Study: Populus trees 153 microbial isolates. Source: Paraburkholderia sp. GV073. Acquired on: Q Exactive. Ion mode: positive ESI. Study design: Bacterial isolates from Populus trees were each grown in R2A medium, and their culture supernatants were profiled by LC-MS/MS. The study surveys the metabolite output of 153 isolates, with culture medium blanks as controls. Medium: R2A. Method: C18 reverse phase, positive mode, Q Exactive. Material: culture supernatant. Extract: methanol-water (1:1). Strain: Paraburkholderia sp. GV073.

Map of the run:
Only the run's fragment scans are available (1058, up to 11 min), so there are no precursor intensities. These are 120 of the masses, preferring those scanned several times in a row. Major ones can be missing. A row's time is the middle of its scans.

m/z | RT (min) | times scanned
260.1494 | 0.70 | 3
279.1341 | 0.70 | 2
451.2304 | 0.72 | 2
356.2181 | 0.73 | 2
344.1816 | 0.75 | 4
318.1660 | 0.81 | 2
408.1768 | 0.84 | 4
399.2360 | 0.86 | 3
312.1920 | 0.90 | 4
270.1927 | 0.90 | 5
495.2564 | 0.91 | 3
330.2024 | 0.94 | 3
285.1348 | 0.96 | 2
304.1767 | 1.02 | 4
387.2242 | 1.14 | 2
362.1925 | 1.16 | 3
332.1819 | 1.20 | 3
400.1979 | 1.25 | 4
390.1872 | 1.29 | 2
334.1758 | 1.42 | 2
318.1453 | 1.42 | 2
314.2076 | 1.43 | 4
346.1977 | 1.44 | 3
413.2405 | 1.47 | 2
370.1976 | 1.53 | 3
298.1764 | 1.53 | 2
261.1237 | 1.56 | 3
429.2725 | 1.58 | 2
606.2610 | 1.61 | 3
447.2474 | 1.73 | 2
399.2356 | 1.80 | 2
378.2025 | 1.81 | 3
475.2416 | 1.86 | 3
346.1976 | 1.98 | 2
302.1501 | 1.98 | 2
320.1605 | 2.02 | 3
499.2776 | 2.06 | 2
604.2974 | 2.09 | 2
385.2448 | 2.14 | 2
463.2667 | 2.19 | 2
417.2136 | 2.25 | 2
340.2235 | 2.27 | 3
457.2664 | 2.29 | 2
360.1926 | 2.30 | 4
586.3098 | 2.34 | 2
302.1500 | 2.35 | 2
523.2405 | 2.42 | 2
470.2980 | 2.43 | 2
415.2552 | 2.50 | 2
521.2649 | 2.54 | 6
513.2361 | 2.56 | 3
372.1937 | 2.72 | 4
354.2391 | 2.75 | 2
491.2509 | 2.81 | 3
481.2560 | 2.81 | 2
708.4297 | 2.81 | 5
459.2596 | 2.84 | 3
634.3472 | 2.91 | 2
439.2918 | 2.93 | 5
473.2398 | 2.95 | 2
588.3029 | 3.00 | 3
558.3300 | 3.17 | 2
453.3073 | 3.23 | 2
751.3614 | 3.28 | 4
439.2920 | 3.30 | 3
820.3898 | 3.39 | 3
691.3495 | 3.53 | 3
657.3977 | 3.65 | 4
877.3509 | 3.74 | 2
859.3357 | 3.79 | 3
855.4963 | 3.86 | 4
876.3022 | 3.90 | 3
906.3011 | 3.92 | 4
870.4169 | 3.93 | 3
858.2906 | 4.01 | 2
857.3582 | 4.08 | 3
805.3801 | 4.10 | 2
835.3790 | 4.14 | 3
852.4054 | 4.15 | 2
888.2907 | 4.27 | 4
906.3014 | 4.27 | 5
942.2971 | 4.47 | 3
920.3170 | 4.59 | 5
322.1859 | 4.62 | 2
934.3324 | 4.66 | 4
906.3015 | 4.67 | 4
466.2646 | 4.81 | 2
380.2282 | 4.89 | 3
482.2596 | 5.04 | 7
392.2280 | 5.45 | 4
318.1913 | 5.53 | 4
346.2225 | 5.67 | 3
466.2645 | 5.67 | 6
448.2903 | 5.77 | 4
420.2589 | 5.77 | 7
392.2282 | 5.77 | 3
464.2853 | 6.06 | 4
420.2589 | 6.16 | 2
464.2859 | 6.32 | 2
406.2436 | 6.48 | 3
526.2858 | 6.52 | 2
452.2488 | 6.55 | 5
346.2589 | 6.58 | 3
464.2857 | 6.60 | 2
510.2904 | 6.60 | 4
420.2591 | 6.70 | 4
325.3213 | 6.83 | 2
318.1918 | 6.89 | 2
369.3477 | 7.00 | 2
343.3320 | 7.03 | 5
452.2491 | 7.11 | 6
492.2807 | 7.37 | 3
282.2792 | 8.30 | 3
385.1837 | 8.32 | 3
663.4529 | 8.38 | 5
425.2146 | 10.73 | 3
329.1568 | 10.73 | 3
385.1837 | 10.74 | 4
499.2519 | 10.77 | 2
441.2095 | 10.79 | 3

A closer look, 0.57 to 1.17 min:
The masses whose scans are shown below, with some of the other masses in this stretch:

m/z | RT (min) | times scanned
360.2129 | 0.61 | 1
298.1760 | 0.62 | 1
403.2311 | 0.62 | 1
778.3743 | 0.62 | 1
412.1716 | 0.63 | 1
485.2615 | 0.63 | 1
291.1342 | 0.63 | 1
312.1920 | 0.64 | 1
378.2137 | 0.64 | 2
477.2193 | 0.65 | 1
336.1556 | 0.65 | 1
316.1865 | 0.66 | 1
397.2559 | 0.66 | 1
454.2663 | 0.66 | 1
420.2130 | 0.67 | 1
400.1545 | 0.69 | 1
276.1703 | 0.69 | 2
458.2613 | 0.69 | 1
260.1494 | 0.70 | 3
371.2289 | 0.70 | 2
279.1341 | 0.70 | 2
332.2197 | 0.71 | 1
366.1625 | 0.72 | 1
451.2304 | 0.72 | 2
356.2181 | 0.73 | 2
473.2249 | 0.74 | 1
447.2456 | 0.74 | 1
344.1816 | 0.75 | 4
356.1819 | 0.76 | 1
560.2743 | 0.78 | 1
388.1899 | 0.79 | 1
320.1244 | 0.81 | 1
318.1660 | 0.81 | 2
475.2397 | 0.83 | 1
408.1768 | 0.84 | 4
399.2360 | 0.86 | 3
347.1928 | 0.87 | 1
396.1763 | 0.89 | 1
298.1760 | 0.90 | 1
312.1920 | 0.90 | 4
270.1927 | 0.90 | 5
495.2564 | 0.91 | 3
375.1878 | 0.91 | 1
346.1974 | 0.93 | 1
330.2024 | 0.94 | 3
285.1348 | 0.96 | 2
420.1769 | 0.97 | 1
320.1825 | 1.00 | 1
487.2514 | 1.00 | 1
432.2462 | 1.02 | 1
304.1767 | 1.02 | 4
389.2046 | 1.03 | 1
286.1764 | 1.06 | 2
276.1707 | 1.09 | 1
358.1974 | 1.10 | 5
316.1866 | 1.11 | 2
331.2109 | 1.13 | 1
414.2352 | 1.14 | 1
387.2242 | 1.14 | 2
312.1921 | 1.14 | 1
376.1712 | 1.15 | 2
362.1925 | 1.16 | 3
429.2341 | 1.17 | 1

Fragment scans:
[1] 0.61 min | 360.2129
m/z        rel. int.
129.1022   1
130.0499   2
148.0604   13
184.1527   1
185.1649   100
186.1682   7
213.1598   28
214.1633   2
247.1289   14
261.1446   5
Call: Likely formula C16H29N3O6 ([M+H]+, ion C16H30N3O6+). Class: Polypeptides.
Possible structures for C16H29N3O6 [M+H]+ (probability):
Leu-Val-Glu, CC(C)CC(N)C(=O)NC(C(=O)NC(CCC(=O)O)C(=O)O)C(C)C: 7%
Ile-Val-Glu, CCC(C)C(N)C(=O)NC(C(=O)NC(CCC(=O)O)C(=O)O)C(C)C: 5%
not listed: 88%
Peak assignments:
148.0604 C5H10NO4+
185.1649 C10H21N2O+ (C6H9NO5 lost)
213.1598 C11H21N2O2+ (C5H9NO4 lost)
247.1289 C10H19N2O5+ (C6H11NO lost)
261.1446 C11H21N2O5+ (C5H9NO lost)

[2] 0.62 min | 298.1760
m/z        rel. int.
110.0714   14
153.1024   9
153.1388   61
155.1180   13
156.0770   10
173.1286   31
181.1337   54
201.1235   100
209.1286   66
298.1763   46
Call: Likely formula C14H23N3O4 ([M+H]+, ion C14H24N3O4+).
Peak assignments:
110.0714 C5H8N3+ (C9H16O4 lost)
153.1024 C8H13N2O+ (C6H11NO3 lost)
153.1388 C9H17N2+ (C5H7NO4 lost)
155.1180 C8H15N2O+ (C6H9NO3 lost)
156.0770 C6H10N3O2+ (C8H14O2 lost)
173.1286 C8H17N2O2+ (C6H7NO2 lost)
181.1337 C10H17N2O+ (C4H7NO3 lost)
201.1235 C9H17N2O3+ (C5H7NO lost)
209.1286 C11H17N2O2+ (C3H7NO2 lost)
298.1763 precursor

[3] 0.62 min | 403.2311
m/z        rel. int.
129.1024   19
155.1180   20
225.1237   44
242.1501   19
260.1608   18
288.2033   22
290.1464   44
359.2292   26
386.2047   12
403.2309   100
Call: Tentative composition C16H31N6O6+. This ion alone may not settle the call.
Peak assignments:
155.1180 C8H15N2O+
225.1237 C11H17N2O3+ (C5H14N4O3 lost)
242.1501 C11H20N3O3+ (C5H11N3O3 lost)
260.1608 C11H22N3O4+ (C5H9N3O2 lost)
288.2033 C12H26N5O3+ (C4H5NO3 lost)
290.1464 C10H20N5O5+ (C6H11NO lost)
386.2047 C16H28N5O6+ (NH3 lost)
403.2309 precursor

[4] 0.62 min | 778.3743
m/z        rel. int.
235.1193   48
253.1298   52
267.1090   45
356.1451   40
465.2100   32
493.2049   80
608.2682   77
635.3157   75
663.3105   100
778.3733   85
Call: No annotation.

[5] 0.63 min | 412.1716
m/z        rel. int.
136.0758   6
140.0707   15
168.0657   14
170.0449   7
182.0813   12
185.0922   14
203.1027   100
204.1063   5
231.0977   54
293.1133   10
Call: [M+H]+ of C18H25N3O8; a weak lead is Thr-Glu-Tyr, CC(O)C(N)C(=O)NC(CCC(=O)O)C(=O)NC(Cc1ccc(O)cc1)C(=O)O or something close to it.
Possible structures for C18H25N3O8 [M+H]+ (probability):
Thr-Glu-Tyr, CC(O)C(N)C(=O)NC(CCC(=O)O)C(=O)NC(Cc1ccc(O)cc1)C(=O)O: 25%
not listed: 75%
Peak assignments:
136.0758 C8H10NO+
140.0707 C7H10NO2+
168.0657 C8H10NO3+
170.0449 C7H8NO4+
182.0813 C9H12NO3+
185.0922 C8H13N2O3+
203.1027 C8H15N2O4+
231.0977 C9H15N2O5+ (C9H11NO3 lost)
293.1133 C14H17N2O5+ (C4H9NO3 lost)

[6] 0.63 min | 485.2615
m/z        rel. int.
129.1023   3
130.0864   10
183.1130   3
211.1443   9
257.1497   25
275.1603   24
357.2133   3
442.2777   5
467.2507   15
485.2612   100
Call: Tentative composition C22H37N4O8+.
Peak assignments:
130.0864 C6H12NO2+
183.1130 C9H15N2O2+
211.1443 C11H19N2O2+
257.1497 C12H21N2O4+
275.1603 C12H23N2O5+
357.2133 C16H29N4O5+ (C6H8O3 lost)
467.2507 C22H35N4O7+ (H2O lost)
485.2612 precursor

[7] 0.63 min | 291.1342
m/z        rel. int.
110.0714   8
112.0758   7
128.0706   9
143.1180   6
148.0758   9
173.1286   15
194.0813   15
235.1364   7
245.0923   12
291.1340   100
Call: Likely formula C15H18N2O4 ([M+H]+, ion C15H19N2O4+). This scan alone may not settle the call.
Possible structures for C15H18N2O4 [M+H]+ (probability):
2-(butanoylamino)-3-(5-hydroxy-1H-indol-3-yl)propanoic acid, CCCC(=O)NC(Cc1c[nH]c2ccc(O)cc12)C(=O)O: 31%
not listed: 69%
Peak assignments:
112.0758 C6H10NO+ (C9H9NO3 lost)
128.0706 C6H10NO2+ (C9H9NO2 lost)
143.1180 C7H15N2O+ (C8H4O3 lost)
148.0758 C9H10NO+ (C6H9NO3 lost)
194.0813 C10H12NO3+ (C5H7NO lost)
245.0923 C13H13N2O3+ (C2H6O lost)
291.1340 precursor

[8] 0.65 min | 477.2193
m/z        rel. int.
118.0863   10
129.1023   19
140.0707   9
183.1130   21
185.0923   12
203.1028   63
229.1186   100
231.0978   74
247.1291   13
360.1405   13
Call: Likely formula C19H32N4O10 ([M+H]+, ion C19H33N4O10+). Class: Polypeptides.
Possible structures for C19H32N4O10 [M+H]+ (probability):
CC(C)C(NC(=O)C(CCC(=O)O)NC(=O)C(CCC(=O)O)NC(=O)C(N)C(C)O)C(=O)O (in silico): 14%
not listed: 86%
Peak assignments:
118.0863 C5H12NO2+
140.0707 C7H10NO2+
183.1130 C9H15N2O2+
185.0923 C8H13N2O3+
203.1028 C8H15N2O4+
229.1186 C10H17N2O4+
231.0978 C9H15N2O5+
247.1291 C10H19N2O5+
360.1405 C14H22N3O8+ (C5H11NO2 lost)

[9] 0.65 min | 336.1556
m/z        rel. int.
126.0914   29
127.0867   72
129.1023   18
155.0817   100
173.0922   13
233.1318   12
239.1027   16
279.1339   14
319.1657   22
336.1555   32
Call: Likely formula C16H21N3O5 ([M+H]+, ion C16H22N3O5+).
Peak assignments:
126.0914 C7H12NO+
127.0867 C6H11N2O+
155.0817 C7H11N2O2+ (C9H11NO3 lost)
173.0922 C7H13N2O3+ (C9H9NO2 lost)
239.1027 C11H15N2O4+ (C5H7NO lost)
279.1339 C14H19N2O4+ (C2H3NO lost)
336.1555 precursor

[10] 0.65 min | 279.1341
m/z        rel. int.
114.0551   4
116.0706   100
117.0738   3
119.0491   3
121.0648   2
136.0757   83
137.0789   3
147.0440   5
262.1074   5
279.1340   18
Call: Putatively tyrosyl-proline (C14H18N2O4, [M+H]+): C(=O)(C(N)Cc1ccc(O)cc1)N1CCCC1C(=O)O.
Peak assignments:
114.0551 C5H8NO2+ (*N1CCCC1C(=O)O)
116.0706 C5H10NO2+ (*N1CCCC1C(=O)O)
119.0491 C8H7O+ (C6H12N2O3 lost)
121.0648 C8H9O+ (C6H10N2O3 lost)
136.0757 C8H10NO+ tyrosine immonium
147.0440 C9H7O2+ (C5H12N2O2 lost)
262.1074 C14H16NO4+ (NH3 lost)
279.1340 precursor

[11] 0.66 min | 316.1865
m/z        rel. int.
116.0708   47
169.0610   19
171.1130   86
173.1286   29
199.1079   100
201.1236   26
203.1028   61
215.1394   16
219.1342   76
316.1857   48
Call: Likely formula C14H25N3O5 ([M+H]+, ion C14H26N3O5+).
Peak assignments:
116.0708 C5H10NO2+
169.0610 C7H9N2O3+ (C7H17NO2 lost)
171.1130 C8H15N2O2+ (C6H11NO3 lost)
173.1286 C8H17N2O2+ (C6H9NO3 lost)
199.1079 C9H15N2O3+ (C5H11NO2 lost)
201.1236 C9H17N2O3+ (C5H9NO2 lost)
203.1028 C8H15N2O4+ (C6H11NO lost)
215.1394 C10H19N2O3+ (C4H7NO2 lost)
219.1342 C9H19N2O4+ (C5H7NO lost)
316.1857 precursor

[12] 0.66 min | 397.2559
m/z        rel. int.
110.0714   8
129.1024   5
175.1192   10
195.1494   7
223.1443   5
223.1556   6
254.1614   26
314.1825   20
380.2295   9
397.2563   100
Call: Tentative composition C18H33N6O4+. This scan alone may not settle the call.
Peak assignments:
110.0714 C5H8N3+
175.1192 C6H15N4O2+
195.1494 C11H19N2O+
223.1443 C12H19N2O2+ (C6H14N4O2 lost)
223.1556 C11H19N4O+ (C7H14N2O3 lost)
254.1614 C11H20N5O2+ (C7H13NO2 lost)
314.1825 C13H24N5O4+ (C5H9N lost)
380.2295 C18H30N5O4+ (NH3 lost)
397.2563 precursor

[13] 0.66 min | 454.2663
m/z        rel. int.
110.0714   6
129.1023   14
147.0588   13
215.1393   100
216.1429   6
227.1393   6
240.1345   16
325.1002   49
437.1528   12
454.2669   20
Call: Tentative composition C21H36N5O6+. This spectrum alone may not be enough to confirm it.
Peak assignments:
110.0714 C5H8N3+
215.1393 C10H19N2O3+
227.1393 C11H19N2O3+
240.1345 C11H18N3O3+
454.2669 precursor

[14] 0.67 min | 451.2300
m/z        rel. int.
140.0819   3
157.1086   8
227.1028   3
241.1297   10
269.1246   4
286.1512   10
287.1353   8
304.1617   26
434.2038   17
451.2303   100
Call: [M+H]+ of C20H30N6O6; a weak lead is Arg-Glu-Phe, NC(N)=NCCCC(N)C(=O)NC(CCC(=O)O)C(=O)NC(Cc1ccccc1)C(=O)O or something close to it.
Possible structures for C20H30N6O6 [M+H]+ (probability):
Arg-Glu-Phe, NC(N)=NCCCC(N)C(=O)NC(CCC(=O)O)C(=O)NC(Cc1ccccc1)C(=O)O: 22%
not listed: 78%
Peak assignments:
140.0819 C6H10N3O+
157.1086 C6H13N4O+
227.1028 C10H15N2O4+
241.1297 C10H17N4O3+
269.1246 C11H17N4O4+ (C9H14N2O2 lost)
286.1512 C11H20N5O4+ (C9H11NO2 lost)
287.1353 C11H19N4O5+ (C9H12N2O lost)
304.1617 C11H22N5O5+ (C9H9NO lost)
434.2038 C20H28N5O6+ (NH3 lost)
451.2303 precursor

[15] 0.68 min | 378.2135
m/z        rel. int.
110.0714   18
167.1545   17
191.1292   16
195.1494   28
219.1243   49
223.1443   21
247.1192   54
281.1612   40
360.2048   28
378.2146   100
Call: Tentative composition C18H28N5O4+.
Peak assignments:
110.0714 C5H8N3+
167.1545 C10H19N2+
191.1292 C10H15N4+ (C8H13NO4 lost)
195.1494 C11H19N2O+ (C7H9N3O3 lost)
219.1243 C11H15N4O+ (C7H13NO3 lost)
223.1443 C12H19N2O2+ (C6H9N3O2 lost)
247.1192 C12H15N4O2+ (C6H13NO2 lost)
281.1612 C13H21N4O3+ (C5H7NO lost)
360.2048 C18H26N5O3+ (H2O lost)
378.2146 precursor

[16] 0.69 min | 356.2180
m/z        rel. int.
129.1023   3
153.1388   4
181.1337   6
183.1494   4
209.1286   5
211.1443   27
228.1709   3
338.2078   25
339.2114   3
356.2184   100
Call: The ion is C17H30N3O5+.
Peak assignments:
153.1388 C9H17N2+
181.1337 C10H17N2O+ (C7H13NO4 lost)
183.1494 C10H19N2O+ (C7H11NO4 lost)
209.1286 C11H17N2O2+ (C6H13NO3 lost)
211.1443 C11H19N2O2+ (C6H11NO3 lost)
228.1709 C11H22N3O2+ (C6H8O3 lost)
338.2078 C17H28N3O4+ (H2O lost)
356.2184 precursor

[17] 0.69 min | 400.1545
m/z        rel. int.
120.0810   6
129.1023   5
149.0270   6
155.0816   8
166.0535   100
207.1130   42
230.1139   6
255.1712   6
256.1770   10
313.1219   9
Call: Likely formula C17H25N3O6S ([M+H]+, ion C17H26N3O6S+). Class: Polypeptides.
Possible structures for C17H25N3O6S [M+H]+ (probability):
CS(=O)CCC(NC(=O)C(Cc1ccccc1)NC(=O)C(N)CO)C(=O)O (in silico): 16%
not listed: 84%
Peak assignments:
120.0810 C8H10N+
149.0270 C5H9O3S+
155.0816 C7H11N2O2+
166.0535 C5H12NO3S+
207.1130 C11H15N2O2+ (C6H11NO4S lost)
230.1139 C9H16N3O4+ (C8H10O2S lost)
255.1712 C13H23N2O3+ (C4H3NO3S lost)
313.1219 C14H21N2O4S+ (C3H5NO2 lost)

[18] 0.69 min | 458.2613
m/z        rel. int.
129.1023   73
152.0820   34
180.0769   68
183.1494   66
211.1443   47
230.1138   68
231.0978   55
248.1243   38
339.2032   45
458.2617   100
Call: Tentative composition C20H36N5O7+.
Peak assignments:
152.0820 C7H10N3O+
180.0769 C8H10N3O2+
183.1494 C10H19N2O+
211.1443 C11H19N2O2+
230.1138 C9H16N3O4+
231.0978 C9H15N2O5+
248.1243 C9H18N3O5+
339.2032 C16H27N4O4+ (C4H9NO3 lost)
458.2617 precursor

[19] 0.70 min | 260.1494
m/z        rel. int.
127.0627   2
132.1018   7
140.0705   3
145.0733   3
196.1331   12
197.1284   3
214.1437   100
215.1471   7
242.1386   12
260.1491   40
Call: Likely formula C12H21NO5 ([M+H]+, ion C12H22NO5+). Class: Carboxylic acids and derivatives.
Peak assignments:
132.1018 C6H14NO2+ (C6H8O3 lost)
196.1331 C11H18NO2+ (CH2O2 + H2O lost)
214.1437 C11H20NO3+ (CH2O2 lost)
242.1386 C12H20NO4+ (H2O lost)
260.1491 precursor

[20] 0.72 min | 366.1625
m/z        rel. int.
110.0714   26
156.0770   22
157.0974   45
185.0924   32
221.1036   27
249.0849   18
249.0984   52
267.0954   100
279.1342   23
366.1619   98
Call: Likely formula C15H25N3O6 ([M+Na]+, ion C15H25N3NaO6+). This scan alone may not settle the call.
Possible structures for C15H25N3O6 [M+Na]+ (probability):
Pro-Glu-Val, CC(C)C(NC(=O)C(CCC(=O)O)NC(=O)C1CCCN1)C(=O)O: 19%
not listed: 81%
Peak assignments:
110.0714 C5H8N3+
156.0770 C6H10N3O2+
157.0974 C7H13N2O2+
185.0924 C8H13N2O3+ (C7H12NNaO3 lost)
249.0849 C10H14N2NaO4+ (C5H11NO2 lost)
267.0954 C10H16N2NaO5+ (C5H9NO lost)
279.1342 C14H19N2O4+
366.1619 precursor

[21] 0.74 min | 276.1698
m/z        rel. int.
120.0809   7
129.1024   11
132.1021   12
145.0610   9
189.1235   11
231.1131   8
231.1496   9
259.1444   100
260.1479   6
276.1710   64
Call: Tentative composition C15H22N3O2+.
Possible structures for C15H21N3O2 [M+H]+ (probability):
3-(4-aminobutyl)-6-benzylpiperazine-2,5-dione, NCCCCC1NC(=O)C(Cc2ccccc2)NC1=O: 27%
not listed: 73%
Peak assignments:
120.0809 C8H10N+ (C7H12N2O2 lost)
132.1021 C6H14NO2+ (C9H8N2 lost)
231.1131 C13H15N2O2+ (C2H7N lost)
231.1496 C14H19N2O+ (CH3NO lost)
259.1444 C15H19N2O2+ (NH3 lost)
276.1710 precursor

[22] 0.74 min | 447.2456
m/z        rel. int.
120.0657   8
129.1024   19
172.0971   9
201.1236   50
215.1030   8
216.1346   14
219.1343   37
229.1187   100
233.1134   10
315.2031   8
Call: Likely formula C19H34N4O8 ([M+H]+, ion C19H35N4O8+).
Peak assignments:
120.0657 C4H10NO3+
172.0971 C8H14NO3+
201.1236 C9H17N2O3+
215.1030 C9H15N2O4+
216.1346 C9H18N3O3+
219.1343 C9H19N2O4+
229.1187 C10H17N2O4+
233.1134 C9H17N2O5+
315.2031 C14H27N4O4+ (C5H8O4 lost)

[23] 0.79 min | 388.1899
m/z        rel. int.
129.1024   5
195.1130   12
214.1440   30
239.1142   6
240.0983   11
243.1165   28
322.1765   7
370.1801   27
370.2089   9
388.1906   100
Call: Tentative composition C17H30N3O5S+.
Peak assignments:
195.1130 C10H15N2O2+ (C7H15NO3S lost)
214.1440 C11H20NO3+ (C6H10N2O2S lost)
240.0983 C10H14N3O4+ (C7H16OS lost)
243.1165 C11H19N2O2S+ (C6H11NO3 lost)
322.1765 C16H24N3O4+
370.1801 C17H28N3O4S+ (H2O lost)
388.1906 precursor

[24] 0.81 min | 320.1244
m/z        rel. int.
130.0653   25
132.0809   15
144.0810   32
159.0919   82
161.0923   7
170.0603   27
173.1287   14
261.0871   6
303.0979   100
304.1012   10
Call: [M+H]+ of C15H17N3O5; a weak lead is Tryptophyl-Aspartate, NC(Cc1c[nH]c2ccccc12)C(=O)NC(CC(=O)O)C(=O)O or something close to it. Class: Carboxylic acids and derivatives.
Peak assignments:
130.0653 C9H8N+ (C6H10N2O5 lost)
132.0809 C9H10N+ (C6H8N2O5 lost)
144.0810 C10H10N+ (C5H8N2O5 lost)
159.0919 C10H11N2+ (C5H7NO5 lost)
161.0923 C6H13N2O3+ (C9H5NO2 lost)
170.0603 C11H8NO+ (C4H10N2O4 lost)
261.0871 C13H13N2O4+ (C2H5NO lost)
303.0979 C15H15N2O5+ (NH3 lost)

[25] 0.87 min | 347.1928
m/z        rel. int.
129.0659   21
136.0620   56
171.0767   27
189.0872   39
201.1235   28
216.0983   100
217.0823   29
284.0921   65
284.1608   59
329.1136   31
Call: Likely formula C14H26N4O6 ([M+H]+, ion C14H27N4O6+).
Peak assignments:
129.0659 C5H9N2O2+
171.0767 C7H11N2O3+ (C7H16N2O3 lost)
189.0872 C7H13N2O4+ (C7H14N2O2 lost)
201.1235 C9H17N2O3+ (C5H10N2O3 lost)
216.0983 C8H14N3O4+ (C6H13NO2 lost)
217.0823 C8H13N2O5+ (C6H14N2O lost)
284.1608 C13H22N3O4+ (CH5NO2 lost)

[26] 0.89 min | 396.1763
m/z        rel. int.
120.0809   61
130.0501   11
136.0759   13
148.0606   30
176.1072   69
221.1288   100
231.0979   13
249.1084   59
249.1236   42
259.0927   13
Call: [M+H]+ of C18H25N3O7; a weak lead is Phe-Thr-Glu, CC(O)C(NC(=O)C(N)Cc1ccccc1)C(=O)NC(CCC(=O)O)C(=O)O or something close to it.
Possible structures for C18H25N3O7 [M+H]+ (probability):
Phe-Thr-Glu, CC(O)C(NC(=O)C(N)Cc1ccccc1)C(=O)NC(CCC(=O)O)C(=O)O: 35%
not listed: 65%
Peak assignments:
120.0809 C8H10N+
130.0501 C5H8NO3+
136.0759 C8H10NO+
148.0606 C5H10NO4+
176.1072 C11H14NO+
221.1288 C12H17N2O2+ (C6H9NO5 lost)
231.0979 C9H15N2O5+ (C9H11NO2 lost)
249.1084 C9H17N2O6+ (C9H9NO lost)
249.1236 C13H17N2O3+ (C5H9NO4 lost)
259.0927 C10H15N2O6+ (C8H11NO lost)

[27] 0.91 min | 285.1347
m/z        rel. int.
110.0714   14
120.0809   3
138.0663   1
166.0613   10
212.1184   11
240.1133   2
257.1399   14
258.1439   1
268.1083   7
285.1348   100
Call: [M+H]+ of C15H16N4O2; a weak lead is CYCLO(-HIS-PHE), O=C1NC(Cc2cnc[nH]2)C(=O)NC1Cc1ccccc1 or something close to it. Class: Carboxylic acids and derivatives.
Peak assignments:
110.0714 C5H8N3+ (C10H9NO2 lost)
120.0809 C8H10N+ (C7H7N3O2 lost)
138.0663 C6H8N3O+ (C9H9NO lost)
166.0613 C7H8N3O2+ (C8H9N lost)
212.1184 C13H14N3+ (C2H3NO2 lost)
240.1133 C14H14N3O+ (CH3NO lost)
257.1399 C14H17N4O+ (CO lost)
268.1083 C15H14N3O2+ (NH3 lost)
285.1348 precursor

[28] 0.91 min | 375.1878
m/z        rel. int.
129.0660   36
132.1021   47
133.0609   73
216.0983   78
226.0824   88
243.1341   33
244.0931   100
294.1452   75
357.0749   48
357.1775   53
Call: [M+H]+ of C15H26N4O7; a weak lead is Glu-Asn-Ile, CCC(C)C(NC(=O)C(CC(N)=O)NC(=O)C(N)CCC(=O)O)C(=O)O or something close to it.
Peak assignments:
129.0660 C5H9N2O2+
132.1021 C6H14NO2+
133.0609 C4H9N2O3+
216.0983 C8H14N3O4+ (C7H13NO3 lost)
226.0824 C9H12N3O4+ (C6H15NO3 lost)
243.1341 C11H19N2O4+ (C4H8N2O3 lost)
244.0931 C9H14N3O5+ (C6H13NO2 lost)
294.1452 C14H20N3O4+
357.1775 C15H25N4O6+ (H2O lost)

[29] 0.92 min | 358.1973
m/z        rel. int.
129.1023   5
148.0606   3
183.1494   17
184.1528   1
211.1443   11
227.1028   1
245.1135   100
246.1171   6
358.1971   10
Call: [M+H]+ of C16H27N3O6; a weak lead is Ile-Pro-Glu, CCC(C)C(N)C(=O)N1CCCC1C(=O)NC(CCC(=O)O)C(=O)O or something close to it.
Possible structures for C16H27N3O6 [M+H]+ (probability):
Ile-Pro-Glu, CCC(C)C(N)C(=O)N1CCCC1C(=O)NC(CCC(=O)O)C(=O)O: 16%
Leu-Pro-Glu, CC(C)CC(N)C(=O)N1CCCC1C(=O)NC(CCC(=O)O)C(=O)O: 10%
not listed: 74%
Peak assignments:
183.1494 C10H19N2O+ (C6H9NO5 lost)
211.1443 C11H19N2O2+ (C5H9NO4 lost)
245.1135 C10H17N2O5+ (C6H11NO lost)
358.1971 precursor

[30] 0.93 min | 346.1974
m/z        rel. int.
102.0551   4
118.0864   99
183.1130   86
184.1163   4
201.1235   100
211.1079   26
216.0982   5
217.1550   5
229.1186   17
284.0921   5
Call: [M+H]+ of C15H27N3O6; a weak lead is Glu-Val-Val, CC(C)C(NC(=O)C(NC(=O)C(N)CCC(=O)O)C(C)C)C(=O)O or something close to it. Class: Polypeptides.
Peak assignments:
102.0551 C4H8NO2+
118.0864 C5H12NO2+
183.1130 C9H15N2O2+ (C6H13NO4 lost)
201.1235 C9H17N2O3+ (C6H11NO3 lost)
211.1079 C10H15N2O3+ (C5H13NO3 lost)
216.0982 C8H14N3O4+ (C7H14O2 lost)
217.1550 C10H21N2O3+ (C5H7NO3 lost)
229.1186 C10H17N2O4+ (C5H11NO2 lost)

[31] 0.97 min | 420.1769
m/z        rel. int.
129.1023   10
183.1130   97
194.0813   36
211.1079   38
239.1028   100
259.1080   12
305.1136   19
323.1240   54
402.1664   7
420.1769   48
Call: Likely formula C20H25N3O7 ([M+H]+, ion C20H26N3O7+).
Peak assignments:
183.1130 C9H15N2O2+
194.0813 C10H12NO3+
211.1079 C10H15N2O3+
239.1028 C11H15N2O4+ (C9H11NO3 lost)
259.1080 C14H15N2O3+ (C6H11NO4 lost)
305.1136 C15H17N2O5+ (C5H9NO2 lost)
323.1240 C15H19N2O6+ (C5H7NO lost)
402.1664 C20H24N3O6+ (H2O lost)
420.1769 precursor

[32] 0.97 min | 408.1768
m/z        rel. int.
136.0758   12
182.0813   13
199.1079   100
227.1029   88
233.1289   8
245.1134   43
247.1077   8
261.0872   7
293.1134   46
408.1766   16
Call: [M+H]+ of C19H25N3O7; a weak lead is Pro-Glu-Tyr, O=C(O)CCC(NC(=O)C1CCCN1)C(=O)NC(Cc1ccc(O)cc1)C(=O)O or something close to it.
Possible structures for C19H25N3O7 [M+H]+ (probability):
Pro-Glu-Tyr, O=C(O)CCC(NC(=O)C1CCCN1)C(=O)NC(Cc1ccc(O)cc1)C(=O)O: 30%
not listed: 70%
Peak assignments:
136.0758 C8H10NO+
182.0813 C9H12NO3+
199.1079 C9H15N2O3+
227.1029 C10H15N2O4+ (C9H11NO3 lost)
233.1289 C13H17N2O2+ (C6H9NO5 lost)
245.1134 C10H17N2O5+ (C9H9NO2 lost)
247.1077 C13H15N2O3+ (C6H11NO4 lost)
261.0872 C13H13N2O4+ (C6H13NO3 lost)
293.1134 C14H17N2O5+ (C5H9NO2 lost)
408.1766 precursor

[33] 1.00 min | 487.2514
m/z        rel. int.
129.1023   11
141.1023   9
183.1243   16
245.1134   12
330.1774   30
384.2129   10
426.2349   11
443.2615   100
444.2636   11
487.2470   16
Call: Mass differences fit CO2 to 443.2615. Low-mass fragments fit 141.1023 C7H13N2O+.

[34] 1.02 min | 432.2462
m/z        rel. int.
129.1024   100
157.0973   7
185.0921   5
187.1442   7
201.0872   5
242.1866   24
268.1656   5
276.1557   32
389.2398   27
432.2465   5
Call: Likely formula C18H33N5O7 ([M+H]+, ion C18H34N5O7+).
Peak assignments:
157.0973 C7H13N2O2+
185.0921 C8H13N2O3+
187.1442 C9H19N2O2+
201.0872 C8H13N2O4+
242.1866 C12H24N3O2+ (C6H10N2O5 lost)
268.1656 C13H22N3O3+ (C5H12N2O4 lost)
276.1557 C11H22N3O5+ (C7H12N2O2 lost)
389.2398 C17H33N4O6+ (HNCO lost)
432.2465 precursor

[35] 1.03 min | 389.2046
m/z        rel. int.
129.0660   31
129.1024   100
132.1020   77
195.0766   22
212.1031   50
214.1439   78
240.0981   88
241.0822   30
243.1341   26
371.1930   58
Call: [M+H]+ of C16H28N4O7; a weak lead is Glu-Gln-Ile, CCC(C)C(NC(=O)C(CCC(N)=O)NC(=O)C(N)CCC(=O)O)C(=O)O or something close to it.
Peak assignments:
129.0660 C5H9N2O2+
132.1020 C6H14NO2+
195.0766 C9H11N2O3+ (C7H18N2O4 lost)
212.1031 C9H14N3O3+ (C7H15NO4 lost)
214.1439 C11H20NO3+ (C5H9N3O4 lost)
240.0981 C10H14N3O4+ (C6H15NO3 lost)
241.0822 C10H13N2O5+ (C6H16N2O2 lost)
243.1341 C11H19N2O4+ (C5H10N2O3 lost)
371.1930 C16H27N4O6+ (H2O lost)

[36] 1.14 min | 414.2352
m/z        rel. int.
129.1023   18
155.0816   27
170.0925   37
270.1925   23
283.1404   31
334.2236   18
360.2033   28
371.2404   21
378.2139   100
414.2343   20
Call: Likely formula C18H31N5O6 ([M+H]+, ion C18H32N5O6+).
Peak assignments:
155.0816 C7H11N2O2+
170.0925 C7H12N3O2+
270.1925 C12H24N5O2+ (C6H8O4 lost)
283.1404 C12H19N4O4+ (C6H13NO2 lost)
360.2033 C18H26N5O3+ (3 H2O lost)
378.2139 C18H28N5O4+ (2 H2O lost)
414.2343 precursor

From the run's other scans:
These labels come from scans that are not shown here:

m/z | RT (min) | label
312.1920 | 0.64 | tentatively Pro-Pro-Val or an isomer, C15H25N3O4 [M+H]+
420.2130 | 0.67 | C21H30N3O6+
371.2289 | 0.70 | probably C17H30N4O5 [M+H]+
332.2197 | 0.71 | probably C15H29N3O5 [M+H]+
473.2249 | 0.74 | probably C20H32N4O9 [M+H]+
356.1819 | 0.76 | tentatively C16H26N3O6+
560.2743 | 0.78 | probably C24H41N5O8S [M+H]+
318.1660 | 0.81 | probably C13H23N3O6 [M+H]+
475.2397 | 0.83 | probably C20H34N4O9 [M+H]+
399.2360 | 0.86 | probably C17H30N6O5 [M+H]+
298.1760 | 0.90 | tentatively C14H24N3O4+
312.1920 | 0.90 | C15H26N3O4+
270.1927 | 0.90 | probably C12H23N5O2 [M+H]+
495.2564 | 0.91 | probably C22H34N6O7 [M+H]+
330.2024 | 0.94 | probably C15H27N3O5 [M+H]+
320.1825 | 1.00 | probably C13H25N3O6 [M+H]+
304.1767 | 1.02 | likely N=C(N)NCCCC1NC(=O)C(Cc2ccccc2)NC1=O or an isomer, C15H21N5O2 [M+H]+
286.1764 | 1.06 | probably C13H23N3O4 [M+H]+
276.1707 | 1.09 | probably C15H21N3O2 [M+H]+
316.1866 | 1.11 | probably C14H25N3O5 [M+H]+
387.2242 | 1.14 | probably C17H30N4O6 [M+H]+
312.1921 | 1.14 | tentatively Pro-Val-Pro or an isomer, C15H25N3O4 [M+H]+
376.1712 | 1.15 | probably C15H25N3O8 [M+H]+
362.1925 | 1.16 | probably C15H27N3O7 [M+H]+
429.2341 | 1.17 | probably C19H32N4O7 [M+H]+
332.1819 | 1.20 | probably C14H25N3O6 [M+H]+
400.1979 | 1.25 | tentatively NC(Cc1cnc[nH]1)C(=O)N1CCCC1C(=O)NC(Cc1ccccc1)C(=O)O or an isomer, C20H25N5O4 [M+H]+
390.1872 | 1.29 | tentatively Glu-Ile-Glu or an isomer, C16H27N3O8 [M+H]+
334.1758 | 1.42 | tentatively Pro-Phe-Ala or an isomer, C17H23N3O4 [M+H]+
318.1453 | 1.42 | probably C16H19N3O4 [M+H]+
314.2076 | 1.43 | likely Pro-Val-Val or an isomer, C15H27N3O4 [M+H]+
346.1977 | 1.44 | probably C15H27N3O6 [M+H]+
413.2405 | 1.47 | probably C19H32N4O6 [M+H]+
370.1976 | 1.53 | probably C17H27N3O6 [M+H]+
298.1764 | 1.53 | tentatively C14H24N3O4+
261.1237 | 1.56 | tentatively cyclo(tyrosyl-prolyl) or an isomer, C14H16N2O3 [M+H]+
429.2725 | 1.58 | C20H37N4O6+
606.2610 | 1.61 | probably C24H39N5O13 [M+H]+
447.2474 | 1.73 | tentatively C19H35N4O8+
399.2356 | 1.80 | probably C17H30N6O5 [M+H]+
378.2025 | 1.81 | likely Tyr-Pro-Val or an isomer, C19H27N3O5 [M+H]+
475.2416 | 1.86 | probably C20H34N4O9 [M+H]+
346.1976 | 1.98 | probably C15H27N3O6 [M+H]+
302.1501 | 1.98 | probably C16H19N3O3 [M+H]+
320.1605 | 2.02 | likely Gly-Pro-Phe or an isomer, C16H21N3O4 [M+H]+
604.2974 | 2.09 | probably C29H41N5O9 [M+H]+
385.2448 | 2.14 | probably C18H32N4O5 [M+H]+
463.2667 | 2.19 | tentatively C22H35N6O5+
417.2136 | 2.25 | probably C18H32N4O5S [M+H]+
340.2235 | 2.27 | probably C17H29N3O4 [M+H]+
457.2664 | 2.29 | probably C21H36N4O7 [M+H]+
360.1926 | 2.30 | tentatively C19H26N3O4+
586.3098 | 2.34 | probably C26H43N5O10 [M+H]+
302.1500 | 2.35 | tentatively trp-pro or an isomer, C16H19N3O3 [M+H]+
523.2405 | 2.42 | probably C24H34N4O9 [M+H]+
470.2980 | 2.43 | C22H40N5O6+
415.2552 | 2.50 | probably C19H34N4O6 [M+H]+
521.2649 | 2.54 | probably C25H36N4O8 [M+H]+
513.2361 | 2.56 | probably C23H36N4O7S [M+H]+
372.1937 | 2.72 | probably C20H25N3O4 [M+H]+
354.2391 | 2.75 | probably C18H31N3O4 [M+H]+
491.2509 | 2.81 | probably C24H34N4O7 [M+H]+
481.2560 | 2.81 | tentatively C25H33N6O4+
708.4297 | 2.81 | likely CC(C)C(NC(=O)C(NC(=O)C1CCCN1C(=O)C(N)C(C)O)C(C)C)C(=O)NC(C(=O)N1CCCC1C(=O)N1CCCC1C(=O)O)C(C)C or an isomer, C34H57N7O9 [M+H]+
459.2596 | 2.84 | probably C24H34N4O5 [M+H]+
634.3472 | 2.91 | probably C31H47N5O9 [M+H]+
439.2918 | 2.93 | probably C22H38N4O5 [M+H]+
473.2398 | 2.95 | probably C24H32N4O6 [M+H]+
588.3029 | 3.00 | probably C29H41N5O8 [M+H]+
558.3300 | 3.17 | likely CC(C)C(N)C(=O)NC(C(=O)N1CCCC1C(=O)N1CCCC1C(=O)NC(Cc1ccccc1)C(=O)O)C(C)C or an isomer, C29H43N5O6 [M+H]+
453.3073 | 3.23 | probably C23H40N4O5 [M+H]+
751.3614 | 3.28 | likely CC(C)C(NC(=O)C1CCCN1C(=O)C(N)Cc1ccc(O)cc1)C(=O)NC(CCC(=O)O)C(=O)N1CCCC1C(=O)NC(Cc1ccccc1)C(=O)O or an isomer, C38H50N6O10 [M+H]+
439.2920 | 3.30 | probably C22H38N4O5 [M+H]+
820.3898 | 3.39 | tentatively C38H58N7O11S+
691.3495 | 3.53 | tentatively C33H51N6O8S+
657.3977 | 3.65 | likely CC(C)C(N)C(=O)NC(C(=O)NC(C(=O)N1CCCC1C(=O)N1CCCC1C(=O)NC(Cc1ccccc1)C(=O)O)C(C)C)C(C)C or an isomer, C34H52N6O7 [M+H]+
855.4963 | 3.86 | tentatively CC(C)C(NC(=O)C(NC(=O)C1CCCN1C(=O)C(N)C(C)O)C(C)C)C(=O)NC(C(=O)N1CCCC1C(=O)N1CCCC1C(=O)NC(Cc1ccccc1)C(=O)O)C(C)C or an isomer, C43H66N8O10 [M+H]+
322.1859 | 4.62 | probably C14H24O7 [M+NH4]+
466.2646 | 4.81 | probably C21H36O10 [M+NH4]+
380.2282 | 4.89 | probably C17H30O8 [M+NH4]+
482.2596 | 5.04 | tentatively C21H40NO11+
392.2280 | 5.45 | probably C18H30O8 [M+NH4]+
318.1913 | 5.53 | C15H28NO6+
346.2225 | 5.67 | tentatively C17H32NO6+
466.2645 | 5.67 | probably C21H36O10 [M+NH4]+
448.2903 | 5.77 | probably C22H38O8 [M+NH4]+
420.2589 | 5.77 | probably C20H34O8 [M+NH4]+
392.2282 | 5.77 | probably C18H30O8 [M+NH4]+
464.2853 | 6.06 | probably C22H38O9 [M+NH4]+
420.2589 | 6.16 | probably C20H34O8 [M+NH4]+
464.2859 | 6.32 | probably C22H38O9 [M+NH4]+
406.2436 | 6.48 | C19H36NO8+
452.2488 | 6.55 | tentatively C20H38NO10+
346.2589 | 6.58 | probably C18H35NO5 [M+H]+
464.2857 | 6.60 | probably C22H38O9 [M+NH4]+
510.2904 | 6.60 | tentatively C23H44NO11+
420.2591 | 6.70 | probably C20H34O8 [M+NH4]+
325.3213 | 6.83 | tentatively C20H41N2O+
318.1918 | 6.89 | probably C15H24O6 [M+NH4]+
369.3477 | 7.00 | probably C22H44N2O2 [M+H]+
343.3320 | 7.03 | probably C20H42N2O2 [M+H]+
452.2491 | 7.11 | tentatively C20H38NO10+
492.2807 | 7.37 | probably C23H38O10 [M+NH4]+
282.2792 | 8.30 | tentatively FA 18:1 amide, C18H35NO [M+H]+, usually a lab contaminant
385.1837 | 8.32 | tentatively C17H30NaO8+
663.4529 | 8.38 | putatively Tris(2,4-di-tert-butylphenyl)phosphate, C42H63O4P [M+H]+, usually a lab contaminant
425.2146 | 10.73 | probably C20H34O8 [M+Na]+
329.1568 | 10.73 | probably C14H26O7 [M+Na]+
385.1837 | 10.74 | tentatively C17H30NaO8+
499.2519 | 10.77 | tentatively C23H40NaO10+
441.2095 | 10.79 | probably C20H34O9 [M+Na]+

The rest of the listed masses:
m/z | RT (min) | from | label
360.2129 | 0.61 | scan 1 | probably C16H29N3O6 [M+H]+
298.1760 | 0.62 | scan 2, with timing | probably [M+H-H2O]+ of the molecule that gives 316.1865 (C14H25N3O5)
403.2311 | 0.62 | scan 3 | tentatively C16H31N6O6+
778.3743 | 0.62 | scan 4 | not assigned
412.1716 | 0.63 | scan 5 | tentatively Thr-Glu-Tyr or an isomer, C18H25N3O8 [M+H]+
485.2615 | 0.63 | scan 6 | tentatively C22H37N4O8+
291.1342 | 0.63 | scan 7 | probably C15H18N2O4 [M+H]+
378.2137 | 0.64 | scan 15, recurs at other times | tentatively C18H28N5O4+ (perhaps background, or a peak's tail)
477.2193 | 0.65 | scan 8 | probably C19H32N4O10 [M+H]+
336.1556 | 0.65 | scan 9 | probably C16H21N3O5 [M+H]+
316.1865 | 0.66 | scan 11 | probably C14H25N3O5 [M+H]+
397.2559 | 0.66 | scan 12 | tentatively C18H33N6O4+
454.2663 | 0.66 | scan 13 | tentatively C21H36N5O6+
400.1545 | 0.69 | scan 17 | probably C17H25N3O6S [M+H]+
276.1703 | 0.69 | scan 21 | tentatively C15H22N3O2+
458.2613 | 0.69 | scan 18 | tentatively C20H36N5O7+
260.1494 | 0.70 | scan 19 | probably C12H21NO5 [M+H]+
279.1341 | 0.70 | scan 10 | putatively tyrosyl-proline, C14H18N2O4 [M+H]+
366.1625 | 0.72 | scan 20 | probably C15H25N3O6 [M+Na]+
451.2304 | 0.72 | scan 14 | tentatively Arg-Glu-Phe or an isomer, C20H30N6O6 [M+H]+
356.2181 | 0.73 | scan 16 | C17H30N3O5+
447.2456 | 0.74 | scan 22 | probably C19H34N4O8 [M+H]+
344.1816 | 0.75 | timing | probably [M+H]+ of the molecule that gives 366.1625 (C15H25N3O6)
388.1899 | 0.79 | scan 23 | tentatively C17H30N3O5S+
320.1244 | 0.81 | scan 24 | tentatively Tryptophyl-Aspartate or an isomer, C15H17N3O5 [M+H]+
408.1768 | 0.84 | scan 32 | tentatively Pro-Glu-Tyr or an isomer, C19H25N3O7 [M+H]+
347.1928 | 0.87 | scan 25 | probably C14H26N4O6 [M+H]+
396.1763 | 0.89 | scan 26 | tentatively Phe-Thr-Glu or an isomer, C18H25N3O7 [M+H]+
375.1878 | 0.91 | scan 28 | tentatively Glu-Asn-Ile or an isomer, C15H26N4O7 [M+H]+
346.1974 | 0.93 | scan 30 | tentatively Glu-Val-Val or an isomer, C15H27N3O6 [M+H]+
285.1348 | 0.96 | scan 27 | tentatively CYCLO(-HIS-PHE) or an isomer, C15H16N4O2 [M+H]+
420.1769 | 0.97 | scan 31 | probably C20H25N3O7 [M+H]+
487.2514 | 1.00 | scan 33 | not assigned
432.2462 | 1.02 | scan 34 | probably C18H33N5O7 [M+H]+
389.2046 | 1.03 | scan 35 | tentatively Glu-Gln-Ile or an isomer, C16H28N4O7 [M+H]+
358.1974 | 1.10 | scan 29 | tentatively Ile-Pro-Glu or an isomer, C16H27N3O6 [M+H]+
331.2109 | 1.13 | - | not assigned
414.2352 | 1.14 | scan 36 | probably C18H31N5O6 [M+H]+
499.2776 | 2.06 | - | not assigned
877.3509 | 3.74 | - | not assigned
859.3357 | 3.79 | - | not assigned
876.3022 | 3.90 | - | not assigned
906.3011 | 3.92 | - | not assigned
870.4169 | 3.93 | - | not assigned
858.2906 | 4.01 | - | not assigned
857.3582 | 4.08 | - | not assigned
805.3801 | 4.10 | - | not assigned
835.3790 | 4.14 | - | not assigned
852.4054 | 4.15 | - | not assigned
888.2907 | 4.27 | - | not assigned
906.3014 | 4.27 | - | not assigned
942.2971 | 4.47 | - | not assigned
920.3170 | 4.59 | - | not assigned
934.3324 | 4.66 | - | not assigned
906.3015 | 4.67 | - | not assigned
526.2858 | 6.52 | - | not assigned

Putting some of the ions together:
- At 0.66 min, 2 masses probably come from one molecule, C14H25N3O5: 316.1865 [M+H]+ and 298.1760 [M+H-H2O]+.
- At 0.72 min, 2 masses probably come from one molecule, C15H25N3O6: 366.1625 [M+Na]+ and 344.1816 [M+H]+.